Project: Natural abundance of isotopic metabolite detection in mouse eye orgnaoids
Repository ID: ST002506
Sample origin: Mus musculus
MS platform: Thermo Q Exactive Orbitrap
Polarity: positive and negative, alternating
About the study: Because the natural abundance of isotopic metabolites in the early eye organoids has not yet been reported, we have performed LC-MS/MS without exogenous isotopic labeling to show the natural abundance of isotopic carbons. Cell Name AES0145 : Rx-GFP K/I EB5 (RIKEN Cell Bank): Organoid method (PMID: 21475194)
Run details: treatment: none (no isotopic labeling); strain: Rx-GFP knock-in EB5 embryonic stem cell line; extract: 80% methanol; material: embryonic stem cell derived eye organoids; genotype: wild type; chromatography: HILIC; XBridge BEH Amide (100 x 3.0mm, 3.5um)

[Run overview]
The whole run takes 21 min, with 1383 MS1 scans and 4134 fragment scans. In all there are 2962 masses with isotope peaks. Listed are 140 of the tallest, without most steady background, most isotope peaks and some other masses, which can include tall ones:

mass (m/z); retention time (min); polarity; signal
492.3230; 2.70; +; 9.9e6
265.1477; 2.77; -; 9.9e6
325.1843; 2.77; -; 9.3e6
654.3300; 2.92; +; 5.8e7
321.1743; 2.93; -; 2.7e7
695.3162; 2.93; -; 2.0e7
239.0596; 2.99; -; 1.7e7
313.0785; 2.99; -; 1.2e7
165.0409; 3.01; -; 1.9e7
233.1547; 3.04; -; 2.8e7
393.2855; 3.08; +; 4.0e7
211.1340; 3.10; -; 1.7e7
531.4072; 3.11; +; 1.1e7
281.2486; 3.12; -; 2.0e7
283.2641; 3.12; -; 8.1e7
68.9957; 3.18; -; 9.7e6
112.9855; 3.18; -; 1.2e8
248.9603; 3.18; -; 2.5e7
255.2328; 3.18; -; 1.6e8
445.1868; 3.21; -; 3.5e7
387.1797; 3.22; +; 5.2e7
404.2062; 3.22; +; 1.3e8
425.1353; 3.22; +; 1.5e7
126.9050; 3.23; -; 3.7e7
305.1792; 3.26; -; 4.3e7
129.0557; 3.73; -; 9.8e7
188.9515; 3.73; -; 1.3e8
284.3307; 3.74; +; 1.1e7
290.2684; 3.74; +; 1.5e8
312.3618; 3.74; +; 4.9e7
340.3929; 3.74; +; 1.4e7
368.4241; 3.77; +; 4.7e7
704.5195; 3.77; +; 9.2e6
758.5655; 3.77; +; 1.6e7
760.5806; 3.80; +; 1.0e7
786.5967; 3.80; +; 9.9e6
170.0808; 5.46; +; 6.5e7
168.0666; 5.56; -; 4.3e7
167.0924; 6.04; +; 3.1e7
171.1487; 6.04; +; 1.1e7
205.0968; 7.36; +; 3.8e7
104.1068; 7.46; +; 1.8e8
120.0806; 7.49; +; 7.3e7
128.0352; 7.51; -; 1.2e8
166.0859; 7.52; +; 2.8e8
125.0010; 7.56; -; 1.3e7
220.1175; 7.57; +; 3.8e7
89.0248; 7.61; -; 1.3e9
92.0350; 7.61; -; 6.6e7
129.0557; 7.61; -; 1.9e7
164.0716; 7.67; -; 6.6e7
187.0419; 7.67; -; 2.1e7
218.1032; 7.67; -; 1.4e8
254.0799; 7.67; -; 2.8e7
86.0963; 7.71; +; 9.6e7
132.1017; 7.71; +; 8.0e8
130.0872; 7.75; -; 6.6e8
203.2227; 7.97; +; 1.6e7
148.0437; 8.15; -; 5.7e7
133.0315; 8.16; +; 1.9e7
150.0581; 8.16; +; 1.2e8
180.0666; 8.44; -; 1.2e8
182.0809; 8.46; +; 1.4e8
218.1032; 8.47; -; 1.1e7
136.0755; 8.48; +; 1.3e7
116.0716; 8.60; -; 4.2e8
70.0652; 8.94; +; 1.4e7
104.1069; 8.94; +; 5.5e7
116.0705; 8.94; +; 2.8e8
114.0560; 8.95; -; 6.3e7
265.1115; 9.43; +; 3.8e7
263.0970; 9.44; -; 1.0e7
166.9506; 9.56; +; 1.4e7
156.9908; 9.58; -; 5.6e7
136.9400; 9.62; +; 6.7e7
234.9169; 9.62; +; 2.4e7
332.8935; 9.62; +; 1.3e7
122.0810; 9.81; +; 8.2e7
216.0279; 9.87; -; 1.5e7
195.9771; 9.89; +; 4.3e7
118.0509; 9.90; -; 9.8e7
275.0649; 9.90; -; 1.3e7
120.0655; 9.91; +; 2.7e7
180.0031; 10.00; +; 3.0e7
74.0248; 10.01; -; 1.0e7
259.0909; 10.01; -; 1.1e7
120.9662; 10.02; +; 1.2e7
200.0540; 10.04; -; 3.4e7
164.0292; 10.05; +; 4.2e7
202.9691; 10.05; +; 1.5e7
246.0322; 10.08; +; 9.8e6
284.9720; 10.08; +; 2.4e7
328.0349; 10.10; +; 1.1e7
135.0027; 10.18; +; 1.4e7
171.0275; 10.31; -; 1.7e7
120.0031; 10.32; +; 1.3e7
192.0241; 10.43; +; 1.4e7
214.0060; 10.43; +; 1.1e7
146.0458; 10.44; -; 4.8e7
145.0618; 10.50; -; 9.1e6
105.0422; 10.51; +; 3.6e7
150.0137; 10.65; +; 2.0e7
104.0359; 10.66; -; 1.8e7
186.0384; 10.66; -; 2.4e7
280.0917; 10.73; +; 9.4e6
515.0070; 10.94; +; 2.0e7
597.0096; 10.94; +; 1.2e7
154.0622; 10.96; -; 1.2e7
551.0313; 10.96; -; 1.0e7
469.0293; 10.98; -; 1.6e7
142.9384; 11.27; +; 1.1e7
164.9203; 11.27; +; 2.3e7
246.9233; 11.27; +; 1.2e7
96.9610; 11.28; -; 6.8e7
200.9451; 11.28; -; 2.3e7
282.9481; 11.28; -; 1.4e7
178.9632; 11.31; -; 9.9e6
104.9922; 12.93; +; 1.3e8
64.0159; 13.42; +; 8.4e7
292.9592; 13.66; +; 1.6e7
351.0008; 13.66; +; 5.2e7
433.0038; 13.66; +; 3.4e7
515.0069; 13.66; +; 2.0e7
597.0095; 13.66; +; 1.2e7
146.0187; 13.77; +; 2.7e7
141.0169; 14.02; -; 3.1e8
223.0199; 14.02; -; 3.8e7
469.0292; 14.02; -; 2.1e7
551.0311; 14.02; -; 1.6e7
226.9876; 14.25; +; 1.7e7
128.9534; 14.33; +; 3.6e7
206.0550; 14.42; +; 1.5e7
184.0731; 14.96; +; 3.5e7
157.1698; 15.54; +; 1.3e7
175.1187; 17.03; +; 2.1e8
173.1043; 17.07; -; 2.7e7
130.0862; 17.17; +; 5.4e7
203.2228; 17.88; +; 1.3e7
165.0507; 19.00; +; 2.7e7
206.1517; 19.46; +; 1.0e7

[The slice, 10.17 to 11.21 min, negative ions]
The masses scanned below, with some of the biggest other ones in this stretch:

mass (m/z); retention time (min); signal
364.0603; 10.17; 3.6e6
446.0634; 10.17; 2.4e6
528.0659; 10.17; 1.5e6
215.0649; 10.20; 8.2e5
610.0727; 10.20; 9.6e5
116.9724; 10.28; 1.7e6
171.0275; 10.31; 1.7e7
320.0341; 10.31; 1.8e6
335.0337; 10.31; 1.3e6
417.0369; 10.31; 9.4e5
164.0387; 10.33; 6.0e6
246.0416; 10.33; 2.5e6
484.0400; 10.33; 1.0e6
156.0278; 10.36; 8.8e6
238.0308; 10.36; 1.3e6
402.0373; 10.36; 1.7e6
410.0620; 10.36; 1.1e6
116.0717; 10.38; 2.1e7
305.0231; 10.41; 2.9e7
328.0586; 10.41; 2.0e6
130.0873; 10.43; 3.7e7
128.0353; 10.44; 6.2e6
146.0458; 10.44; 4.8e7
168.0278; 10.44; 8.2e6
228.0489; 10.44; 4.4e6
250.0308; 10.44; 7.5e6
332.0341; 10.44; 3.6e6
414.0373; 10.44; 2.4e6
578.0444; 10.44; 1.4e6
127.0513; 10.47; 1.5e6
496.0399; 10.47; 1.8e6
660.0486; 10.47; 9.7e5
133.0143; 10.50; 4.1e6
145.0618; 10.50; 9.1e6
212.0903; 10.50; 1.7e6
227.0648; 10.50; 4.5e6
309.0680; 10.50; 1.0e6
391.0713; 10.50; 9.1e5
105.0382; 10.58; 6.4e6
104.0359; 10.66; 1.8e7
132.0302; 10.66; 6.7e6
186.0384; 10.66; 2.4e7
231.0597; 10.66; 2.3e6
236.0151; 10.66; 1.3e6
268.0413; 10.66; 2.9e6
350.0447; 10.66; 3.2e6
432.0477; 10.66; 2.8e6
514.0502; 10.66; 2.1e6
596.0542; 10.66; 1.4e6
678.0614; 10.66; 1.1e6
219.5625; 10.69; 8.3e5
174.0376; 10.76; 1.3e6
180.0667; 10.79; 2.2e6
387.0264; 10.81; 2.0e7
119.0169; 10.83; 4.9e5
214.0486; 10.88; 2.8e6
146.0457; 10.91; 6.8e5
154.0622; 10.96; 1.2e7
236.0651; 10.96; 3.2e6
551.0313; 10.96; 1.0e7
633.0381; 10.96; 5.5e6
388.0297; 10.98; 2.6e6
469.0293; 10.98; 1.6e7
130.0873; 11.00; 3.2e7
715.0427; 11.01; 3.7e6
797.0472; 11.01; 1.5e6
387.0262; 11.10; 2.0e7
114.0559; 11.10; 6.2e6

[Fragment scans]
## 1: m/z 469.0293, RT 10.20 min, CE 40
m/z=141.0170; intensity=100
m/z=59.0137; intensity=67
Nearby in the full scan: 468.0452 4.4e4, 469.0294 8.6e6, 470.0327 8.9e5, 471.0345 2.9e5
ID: Probably not a sample metabolite as such: salt cluster ion, C12H18O12Na5-.

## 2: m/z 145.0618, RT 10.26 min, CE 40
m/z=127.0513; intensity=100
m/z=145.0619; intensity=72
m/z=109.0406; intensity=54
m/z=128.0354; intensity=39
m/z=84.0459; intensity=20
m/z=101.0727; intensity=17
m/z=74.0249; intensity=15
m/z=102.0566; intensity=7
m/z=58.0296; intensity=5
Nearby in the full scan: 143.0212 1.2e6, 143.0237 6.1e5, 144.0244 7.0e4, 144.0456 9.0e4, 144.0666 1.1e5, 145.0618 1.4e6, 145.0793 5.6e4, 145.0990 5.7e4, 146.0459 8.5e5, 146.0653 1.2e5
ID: C5H10N2O3, seen as [M-H]-. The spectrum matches Glutamine, NC(=O)CCC(N)C(=O)O (MSI level 2). Ambiguous: Ala-gly (CC(N)C(=O)NCC(=O)O) fits too.
Annotated peaks:
74.0249 C2H4NO2- loss of C3H5NO
84.0459 C4H6NO- loss of CH3NO2
101.0727 C4H9N2O- loss of CO2
109.0406 C5H5N2O- loss of 2 H2O
127.0513 C5H7N2O2- loss of H2O
128.0354 C5H6NO3- loss of NH3
145.0619 C5H9N2O3- (precursor)

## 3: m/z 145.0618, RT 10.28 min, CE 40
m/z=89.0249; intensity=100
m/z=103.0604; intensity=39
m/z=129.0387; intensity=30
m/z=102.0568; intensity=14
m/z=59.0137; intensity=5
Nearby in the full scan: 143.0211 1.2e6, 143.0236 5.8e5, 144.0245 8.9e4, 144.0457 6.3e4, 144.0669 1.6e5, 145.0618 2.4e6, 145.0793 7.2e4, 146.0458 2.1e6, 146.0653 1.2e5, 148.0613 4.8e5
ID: Ion C5H9N2O3-, likely [M-H]- of C5H10N2O3; structure open.
Annotated peaks:
59.0137 C2H3O2- loss of C3H6N2O
89.0249 C3H5O3- loss of C2H4N2
102.0568 C4H8NO2- loss of HNCO

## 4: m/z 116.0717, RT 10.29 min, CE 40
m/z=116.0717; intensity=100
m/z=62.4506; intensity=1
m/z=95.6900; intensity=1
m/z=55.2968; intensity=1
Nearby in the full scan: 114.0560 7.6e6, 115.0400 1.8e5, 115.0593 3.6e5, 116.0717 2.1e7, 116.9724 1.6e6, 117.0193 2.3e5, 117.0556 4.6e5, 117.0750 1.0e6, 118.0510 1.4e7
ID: The ion is C5H10NO2-. A better scan would help confirm this.

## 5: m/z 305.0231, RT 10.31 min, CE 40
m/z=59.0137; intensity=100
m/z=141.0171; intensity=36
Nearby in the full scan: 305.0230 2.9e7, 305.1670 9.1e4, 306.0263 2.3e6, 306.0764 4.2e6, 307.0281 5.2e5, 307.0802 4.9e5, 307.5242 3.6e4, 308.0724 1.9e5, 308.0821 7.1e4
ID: Probably not a sample metabolite as such: salt cluster ion, C8H12O8Na3-.

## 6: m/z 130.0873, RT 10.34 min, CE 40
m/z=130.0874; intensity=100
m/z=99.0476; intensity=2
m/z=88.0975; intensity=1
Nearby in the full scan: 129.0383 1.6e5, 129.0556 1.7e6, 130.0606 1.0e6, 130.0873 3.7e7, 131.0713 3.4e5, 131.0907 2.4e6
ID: The ion is C6H12NO2-. A better scan would help confirm this.

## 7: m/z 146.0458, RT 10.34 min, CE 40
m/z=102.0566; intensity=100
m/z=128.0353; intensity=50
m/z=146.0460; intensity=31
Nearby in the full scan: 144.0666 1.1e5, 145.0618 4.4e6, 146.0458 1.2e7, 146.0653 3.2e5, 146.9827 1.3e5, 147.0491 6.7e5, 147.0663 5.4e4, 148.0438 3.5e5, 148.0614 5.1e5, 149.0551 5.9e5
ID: Likely glutamic acid, NC(CCC(=O)O)C(=O)O (C5H9NO4, [M-H]-). Class: Carboxylic acids and derivatives. A better scan would help confirm this.
Annotated peaks:
102.0566 C4H8NO2- loss of CO2
128.0353 C5H6NO3- loss of H2O
146.0460 C5H8NO4- (precursor)
Chance of each structure for C5H9NO4 [M-H]-:
0.84 glutamic acid, NC(CCC(=O)O)C(=O)O
0.16 not listed

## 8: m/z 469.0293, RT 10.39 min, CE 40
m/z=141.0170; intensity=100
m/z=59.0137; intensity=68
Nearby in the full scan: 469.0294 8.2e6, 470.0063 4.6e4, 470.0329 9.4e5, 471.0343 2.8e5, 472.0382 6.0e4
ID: Probably not a sample metabolite as such: salt cluster ion, C12H18O12Na5-.

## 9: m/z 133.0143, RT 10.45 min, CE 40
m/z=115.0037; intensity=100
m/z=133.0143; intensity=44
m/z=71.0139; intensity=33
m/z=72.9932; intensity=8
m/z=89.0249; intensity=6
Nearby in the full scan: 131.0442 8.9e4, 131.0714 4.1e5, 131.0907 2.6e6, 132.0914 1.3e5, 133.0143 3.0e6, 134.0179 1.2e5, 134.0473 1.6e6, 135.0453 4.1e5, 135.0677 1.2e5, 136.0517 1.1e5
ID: Neutral formula C4H6O5 ([M-H]-); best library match Malic acid, SMILES C(=O)(O)CC(O)C(=O)O. A positional isomer or stereoisomer could give the same spectrum.
Annotated peaks:
71.0139 C3H3O2- loss of CH2O3
72.9932 C2HO3- loss of C2H4O2
89.0249 C3H5O3- loss of CO2
115.0037 C4H3O4- loss of H2O
133.0143 C4H5O5- (precursor)

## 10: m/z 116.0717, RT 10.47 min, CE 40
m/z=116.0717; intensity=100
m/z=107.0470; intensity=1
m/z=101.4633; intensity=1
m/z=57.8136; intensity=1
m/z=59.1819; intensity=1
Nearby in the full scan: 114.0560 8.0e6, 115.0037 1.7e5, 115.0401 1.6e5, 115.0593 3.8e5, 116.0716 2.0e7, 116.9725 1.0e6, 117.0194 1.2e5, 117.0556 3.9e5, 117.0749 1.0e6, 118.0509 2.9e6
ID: Tentative composition C5H10NO2-. A better scan would help confirm this.

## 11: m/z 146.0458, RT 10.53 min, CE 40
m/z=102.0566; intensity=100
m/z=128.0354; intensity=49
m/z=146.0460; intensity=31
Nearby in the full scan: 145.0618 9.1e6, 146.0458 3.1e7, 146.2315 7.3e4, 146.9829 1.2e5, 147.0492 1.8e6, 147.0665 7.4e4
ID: [M-H]- of C5H9NO4; best candidate, uncertain: glutamic acid, NC(CCC(=O)O)C(=O)O. Class: Carboxylic acids and derivatives.
Annotated peaks:
102.0566 C4H8NO2- loss of CO2
128.0354 C5H6NO3- loss of H2O
146.0460 C5H8NO4- (precursor)
Chance of each structure for C5H9NO4 [M-H]-:
0.68 glutamic acid, NC(CCC(=O)O)C(=O)O
0.32 not listed

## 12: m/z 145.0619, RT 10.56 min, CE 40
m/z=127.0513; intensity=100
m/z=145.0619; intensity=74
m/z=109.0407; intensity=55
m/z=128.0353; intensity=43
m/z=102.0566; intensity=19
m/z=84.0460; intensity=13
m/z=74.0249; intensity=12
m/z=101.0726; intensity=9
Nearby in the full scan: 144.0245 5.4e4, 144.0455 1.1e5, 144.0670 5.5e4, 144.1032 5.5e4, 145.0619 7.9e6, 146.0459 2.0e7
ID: Putatively Glutamine (C5H10N2O3, [M-H]-): O=C(O)C(N)CCC(N)=O Alternative with the same formula: Ala-gly (CC(N)C(=O)NCC(=O)O). Compound class: Organic acids and derivatives > Carboxylic acids and derivatives.
Annotated peaks:
74.0249 C2H4NO2- loss of C3H5NO
84.0460 C4H6NO- loss of CH3NO2
101.0726 C4H9N2O- loss of CO2
109.0407 C5H5N2O- loss of 2 H2O
127.0513 C5H7N2O2- loss of H2O
128.0353 C5H6NO3- loss of NH3
145.0619 C5H9N2O3- (precursor)

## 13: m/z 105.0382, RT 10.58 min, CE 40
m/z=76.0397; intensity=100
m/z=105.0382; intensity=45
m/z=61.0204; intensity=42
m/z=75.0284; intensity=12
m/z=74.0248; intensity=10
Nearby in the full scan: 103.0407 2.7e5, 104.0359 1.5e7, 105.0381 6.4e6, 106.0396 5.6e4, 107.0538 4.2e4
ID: Precursor loses CH2O to 75.0284.

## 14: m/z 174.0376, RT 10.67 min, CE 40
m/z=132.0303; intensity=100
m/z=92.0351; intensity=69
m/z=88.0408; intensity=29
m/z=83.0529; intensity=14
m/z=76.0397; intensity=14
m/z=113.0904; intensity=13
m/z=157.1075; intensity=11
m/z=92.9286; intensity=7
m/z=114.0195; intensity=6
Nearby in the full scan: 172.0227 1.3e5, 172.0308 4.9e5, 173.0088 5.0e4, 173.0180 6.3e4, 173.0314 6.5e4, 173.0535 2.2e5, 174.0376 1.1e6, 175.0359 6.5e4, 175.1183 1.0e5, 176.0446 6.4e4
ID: Small ions: 88.0408 C3H6NO2-.

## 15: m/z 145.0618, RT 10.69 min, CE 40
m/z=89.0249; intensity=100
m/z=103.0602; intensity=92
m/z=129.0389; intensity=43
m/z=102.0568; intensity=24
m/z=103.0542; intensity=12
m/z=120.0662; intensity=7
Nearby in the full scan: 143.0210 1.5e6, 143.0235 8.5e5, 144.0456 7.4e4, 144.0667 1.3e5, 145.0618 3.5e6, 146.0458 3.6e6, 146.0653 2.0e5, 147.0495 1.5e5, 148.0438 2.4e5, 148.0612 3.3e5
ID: Ion C5H9N2O3-, likely [M-H]- of C5H10N2O3; structure open. Some main peaks are unassigned, so the spectrum may be mixed.

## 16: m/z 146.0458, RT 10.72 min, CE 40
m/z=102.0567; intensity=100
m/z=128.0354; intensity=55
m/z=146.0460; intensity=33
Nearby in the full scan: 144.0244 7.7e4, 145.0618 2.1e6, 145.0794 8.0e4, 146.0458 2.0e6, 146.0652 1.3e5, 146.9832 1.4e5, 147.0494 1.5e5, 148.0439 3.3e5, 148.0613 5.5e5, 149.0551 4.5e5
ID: C5H9NO4, seen as [M-H]-; assigned to glutamic acid, NC(CCC(=O)O)C(=O)O. Class: Carboxylic acids and derivatives.
Annotated peaks:
102.0567 C4H8NO2- loss of CO2
128.0354 C5H6NO3- loss of H2O
146.0460 C5H8NO4- (precursor)
Chance of each structure for C5H9NO4 [M-H]-:
0.94 glutamic acid, NC(CCC(=O)O)C(=O)O
0.06 not listed

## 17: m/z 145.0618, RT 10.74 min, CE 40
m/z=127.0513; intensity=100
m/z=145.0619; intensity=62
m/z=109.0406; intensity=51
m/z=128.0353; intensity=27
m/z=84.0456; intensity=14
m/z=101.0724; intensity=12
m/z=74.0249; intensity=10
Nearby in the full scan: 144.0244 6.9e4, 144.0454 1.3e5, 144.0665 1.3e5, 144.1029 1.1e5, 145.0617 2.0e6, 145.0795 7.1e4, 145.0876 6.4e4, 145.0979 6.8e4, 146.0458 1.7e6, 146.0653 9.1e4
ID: Putatively Glutamine (C5H10N2O3, [M-H]-): NC(=O)CCC(N)C(=O)O.
Annotated peaks:
74.0249 C2H4NO2- glycinate
84.0456 C4H6NO- loss of CH3NO2
101.0724 C4H9N2O- loss of CO2
109.0406 C5H5N2O- loss of 2 H2O
127.0513 C5H7N2O2- loss of H2O
128.0353 C5H6NO3- loss of NH3
145.0619 C5H9N2O3- (precursor)

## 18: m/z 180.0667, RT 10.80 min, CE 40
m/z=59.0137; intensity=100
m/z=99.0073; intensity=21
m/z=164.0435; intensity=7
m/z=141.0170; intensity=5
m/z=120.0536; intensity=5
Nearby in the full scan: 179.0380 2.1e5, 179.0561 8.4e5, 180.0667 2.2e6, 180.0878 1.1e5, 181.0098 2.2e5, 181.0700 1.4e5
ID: Tentative composition C9H10NO3-.
Annotated peaks:
59.0137 C2H3O2-

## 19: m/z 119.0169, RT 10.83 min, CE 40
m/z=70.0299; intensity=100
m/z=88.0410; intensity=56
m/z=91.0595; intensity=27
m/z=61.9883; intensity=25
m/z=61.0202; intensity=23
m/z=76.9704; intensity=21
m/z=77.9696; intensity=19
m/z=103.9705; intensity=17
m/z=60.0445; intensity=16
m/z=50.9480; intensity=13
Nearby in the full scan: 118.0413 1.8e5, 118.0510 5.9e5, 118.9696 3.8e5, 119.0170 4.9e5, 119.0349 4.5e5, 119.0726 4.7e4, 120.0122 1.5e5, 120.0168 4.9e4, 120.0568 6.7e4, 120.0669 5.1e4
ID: No confident match or formula. The spectrum may be mixed.

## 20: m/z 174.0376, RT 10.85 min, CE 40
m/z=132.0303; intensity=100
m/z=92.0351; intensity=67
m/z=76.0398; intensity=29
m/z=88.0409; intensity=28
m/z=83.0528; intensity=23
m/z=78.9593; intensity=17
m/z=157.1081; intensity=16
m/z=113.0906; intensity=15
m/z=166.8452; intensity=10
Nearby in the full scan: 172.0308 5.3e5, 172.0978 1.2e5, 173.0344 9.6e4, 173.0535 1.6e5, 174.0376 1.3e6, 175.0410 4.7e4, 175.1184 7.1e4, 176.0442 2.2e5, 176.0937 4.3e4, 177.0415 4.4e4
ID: Small ions: 88.0409 C3H6NO2-, 76.0398 C2H6NO2-.

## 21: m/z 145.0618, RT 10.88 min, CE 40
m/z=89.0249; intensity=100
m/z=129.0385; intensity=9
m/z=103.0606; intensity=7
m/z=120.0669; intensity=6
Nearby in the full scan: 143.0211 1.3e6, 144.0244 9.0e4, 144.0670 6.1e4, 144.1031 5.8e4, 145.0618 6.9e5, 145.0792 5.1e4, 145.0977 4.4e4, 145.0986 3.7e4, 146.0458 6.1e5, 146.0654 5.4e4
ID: Ion C5H9N2O3-, likely [M-H]- of C5H10N2O3; structure open.
Annotated peaks:
89.0249 C3H5O3- loss of C2H4N2

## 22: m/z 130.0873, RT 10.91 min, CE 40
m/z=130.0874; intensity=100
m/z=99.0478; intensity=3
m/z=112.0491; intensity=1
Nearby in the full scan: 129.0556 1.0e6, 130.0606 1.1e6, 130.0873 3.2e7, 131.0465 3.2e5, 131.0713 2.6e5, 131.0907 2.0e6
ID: Tentative composition C6H12NO2-.

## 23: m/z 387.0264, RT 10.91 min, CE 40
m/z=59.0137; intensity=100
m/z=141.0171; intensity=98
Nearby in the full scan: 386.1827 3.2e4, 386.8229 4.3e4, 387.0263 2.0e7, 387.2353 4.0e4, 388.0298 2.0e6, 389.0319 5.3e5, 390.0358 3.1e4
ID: Probably not a sample metabolite as such: salt cluster ion, C10H15O10Na4-.

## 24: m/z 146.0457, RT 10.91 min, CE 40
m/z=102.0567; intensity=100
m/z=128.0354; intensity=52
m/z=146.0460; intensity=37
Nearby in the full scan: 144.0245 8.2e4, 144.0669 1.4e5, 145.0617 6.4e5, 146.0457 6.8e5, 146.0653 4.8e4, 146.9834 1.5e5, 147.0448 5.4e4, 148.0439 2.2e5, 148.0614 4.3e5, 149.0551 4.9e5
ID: Likely glutamic acid, NC(CCC(=O)O)C(=O)O or a close isomer (C5H9NO4, [M-H]-). Class: Carboxylic acids and derivatives.
Annotated peaks:
102.0567 C4H8NO2- loss of CO2
128.0354 C5H6NO3- loss of H2O
146.0460 C5H8NO4- (precursor)
Chance of each structure for C5H9NO4 [M-H]-:
0.43 glutamic acid, NC(CCC(=O)O)C(=O)O
0.57 not listed

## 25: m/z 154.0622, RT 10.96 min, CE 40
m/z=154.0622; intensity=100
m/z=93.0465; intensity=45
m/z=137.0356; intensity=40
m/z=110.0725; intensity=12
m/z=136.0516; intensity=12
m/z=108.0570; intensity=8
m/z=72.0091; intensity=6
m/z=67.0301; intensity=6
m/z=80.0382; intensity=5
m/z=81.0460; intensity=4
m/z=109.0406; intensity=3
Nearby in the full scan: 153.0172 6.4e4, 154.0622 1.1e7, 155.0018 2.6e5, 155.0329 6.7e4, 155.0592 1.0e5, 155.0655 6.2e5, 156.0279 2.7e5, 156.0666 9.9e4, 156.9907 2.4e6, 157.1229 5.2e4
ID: histidine, C6H9N3O2, [M-H]-, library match (level 2). SMILES NC(Cc1cnc[nH]1)C(=O)O Stereochemistry is not determined.
Annotated peaks:
67.0301 C3H3N2- loss of C3H5NO2
72.0091 C2H2NO2- loss of C4H6N2
80.0382 C4H4N2-•
81.0460 C4H5N2- (piece *Cc1cnc[nH]1)
93.0465 C5H5N2- loss of CH3NO2
108.0570 C5H6N3- loss of CH2O2
109.0406 C5H5N2O- loss of CH3NO
110.0725 C5H8N3- loss of CO2
136.0516 C6H6N3O- loss of H2O
137.0356 C6H5N2O2- loss of NH3
154.0622 C6H8N3O2- (precursor)

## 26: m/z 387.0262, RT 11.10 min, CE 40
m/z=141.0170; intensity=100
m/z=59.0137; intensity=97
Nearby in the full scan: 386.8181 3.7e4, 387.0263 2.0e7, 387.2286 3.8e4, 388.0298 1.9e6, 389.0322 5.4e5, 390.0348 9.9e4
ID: Probably not a sample metabolite as such: salt cluster ion, C10H15O10Na4-.

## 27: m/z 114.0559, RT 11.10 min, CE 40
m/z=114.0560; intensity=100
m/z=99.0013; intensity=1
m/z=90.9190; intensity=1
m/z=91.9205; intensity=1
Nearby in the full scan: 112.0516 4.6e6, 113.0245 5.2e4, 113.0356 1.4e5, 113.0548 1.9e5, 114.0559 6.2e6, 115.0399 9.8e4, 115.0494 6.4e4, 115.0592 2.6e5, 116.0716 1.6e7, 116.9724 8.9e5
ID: The ion is C5H8NO2-.

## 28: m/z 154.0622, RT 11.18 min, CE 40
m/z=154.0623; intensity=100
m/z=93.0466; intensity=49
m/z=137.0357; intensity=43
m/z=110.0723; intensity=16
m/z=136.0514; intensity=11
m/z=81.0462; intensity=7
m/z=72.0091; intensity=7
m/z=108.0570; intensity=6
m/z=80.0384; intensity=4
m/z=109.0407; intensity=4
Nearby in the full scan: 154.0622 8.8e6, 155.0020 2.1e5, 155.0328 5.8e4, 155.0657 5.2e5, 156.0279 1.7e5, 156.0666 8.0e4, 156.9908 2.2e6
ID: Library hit: histidine; C6H9N3O2; [M-H]-; NC(Cc1cnc[nH]1)C(=O)O. Class: Organic acids and derivatives > Carboxylic acids and derivatives.
Annotated peaks:
72.0091 C2H2NO2- loss of C4H6N2
81.0462 C4H5N2- (piece *Cc1cnc[nH]1)
93.0466 C5H5N2- loss of CH3NO2
108.0570 C5H6N3- loss of CH2O2
109.0407 C5H5N2O- loss of CH3NO
110.0723 C5H8N3- loss of CO2
136.0514 C6H6N3O- loss of H2O
137.0357 C6H5N2O2- loss of NH3
154.0623 C6H8N3O2- (precursor)

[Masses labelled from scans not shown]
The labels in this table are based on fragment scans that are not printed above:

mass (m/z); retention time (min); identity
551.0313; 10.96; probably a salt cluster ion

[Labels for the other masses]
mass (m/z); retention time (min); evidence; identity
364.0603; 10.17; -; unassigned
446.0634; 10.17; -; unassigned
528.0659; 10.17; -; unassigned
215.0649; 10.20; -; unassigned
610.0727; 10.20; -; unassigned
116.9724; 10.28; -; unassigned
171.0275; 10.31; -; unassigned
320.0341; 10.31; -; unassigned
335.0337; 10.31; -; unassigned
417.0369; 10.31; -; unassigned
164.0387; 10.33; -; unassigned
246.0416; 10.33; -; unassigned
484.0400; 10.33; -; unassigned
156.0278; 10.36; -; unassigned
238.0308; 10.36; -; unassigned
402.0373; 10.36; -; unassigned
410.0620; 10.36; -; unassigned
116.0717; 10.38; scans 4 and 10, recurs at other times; probably C5H10NO2- (perhaps background, or a peak's tail)
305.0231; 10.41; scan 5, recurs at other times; probably a salt cluster ion (perhaps background, or a peak's tail)
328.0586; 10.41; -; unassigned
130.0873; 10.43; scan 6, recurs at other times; probably C6H12NO2- (perhaps background, or a peak's tail)
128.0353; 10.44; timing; probably [M-H-H2O]- of the molecule that gives 146.0458 (likely glutamic acid)
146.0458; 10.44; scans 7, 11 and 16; likely glutamic acid, C5H9NO4 [M-H]-
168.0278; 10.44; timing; probably [M+Na-2H]- of the molecule that gives 146.0458 (likely glutamic acid)
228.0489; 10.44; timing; probably [M-H+CH3COONa]- of the molecule that gives 146.0458 (likely glutamic acid)
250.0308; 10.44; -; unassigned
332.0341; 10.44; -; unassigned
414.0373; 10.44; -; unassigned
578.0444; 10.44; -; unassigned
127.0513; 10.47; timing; probably [M-H-H2O]- of the molecule that gives 145.0618 (putatively Glutamine or an isomer)
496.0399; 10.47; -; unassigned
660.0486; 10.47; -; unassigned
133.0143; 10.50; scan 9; putatively Malic acid, C4H6O5 [M-H]-
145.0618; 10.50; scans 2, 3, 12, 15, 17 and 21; putatively Glutamine or an isomer, C5H10N2O3 [M-H]-
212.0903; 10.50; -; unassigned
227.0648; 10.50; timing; probably [M-H+CH3COONa]- of the molecule that gives 145.0618 (putatively Glutamine or an isomer)
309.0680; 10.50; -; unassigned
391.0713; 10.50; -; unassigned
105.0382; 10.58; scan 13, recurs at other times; unassigned (perhaps background, or a peak's tail)
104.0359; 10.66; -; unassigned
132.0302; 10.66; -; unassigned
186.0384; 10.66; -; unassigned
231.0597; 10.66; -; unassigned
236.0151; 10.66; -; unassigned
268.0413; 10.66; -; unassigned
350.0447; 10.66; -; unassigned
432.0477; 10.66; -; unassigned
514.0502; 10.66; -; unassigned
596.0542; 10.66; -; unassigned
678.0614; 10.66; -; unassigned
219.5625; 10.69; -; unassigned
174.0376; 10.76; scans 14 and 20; unassigned
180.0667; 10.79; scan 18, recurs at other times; tentatively C9H10NO3- (perhaps background, or a peak's tail)
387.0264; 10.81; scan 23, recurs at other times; probably a salt cluster ion (perhaps background, or a peak's tail)
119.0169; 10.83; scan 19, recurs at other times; unassigned (perhaps background, or a peak's tail)
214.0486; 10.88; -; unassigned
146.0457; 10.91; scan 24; likely glutamic acid or an isomer, C5H9NO4 [M-H]-
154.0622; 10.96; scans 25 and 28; putatively histidine, C6H9N3O2 [M-H]-
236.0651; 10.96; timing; probably [M-H+CH3COONa]- of the molecule that gives 154.0622 (putatively histidine)
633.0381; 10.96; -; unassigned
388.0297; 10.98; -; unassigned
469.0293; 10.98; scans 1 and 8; probably a salt cluster ion
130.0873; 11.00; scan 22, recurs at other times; tentatively C6H12NO2- (perhaps background, or a peak's tail)
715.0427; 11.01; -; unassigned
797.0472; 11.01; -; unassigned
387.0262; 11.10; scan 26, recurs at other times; probably a salt cluster ion (perhaps background, or a peak's tail)
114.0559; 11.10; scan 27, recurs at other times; probably C5H8NO2- (perhaps background, or a peak's tail)

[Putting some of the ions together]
- At 10.44 min, 4 masses probably come from one molecule, likely glutamic acid (C5H9NO4): 146.0458 [M-H]-, 168.0278 [M+Na-2H]-, 228.0489 [M-H+CH3COONa]- and 128.0353 [M-H-H2O]-.
- At 10.50 min, 3 masses probably come from one molecule, putatively Glutamine or an isomer (C5H10N2O3): 145.0618 [M-H]-, 227.0648 [M-H+CH3COONa]- and 127.0513 [M-H-H2O]-.
- At 10.96 min, 2 masses probably come from one molecule, putatively histidine (C6H9N3O2): 154.0622 [M-H]- and 236.0651 [M-H+CH3COONa]-.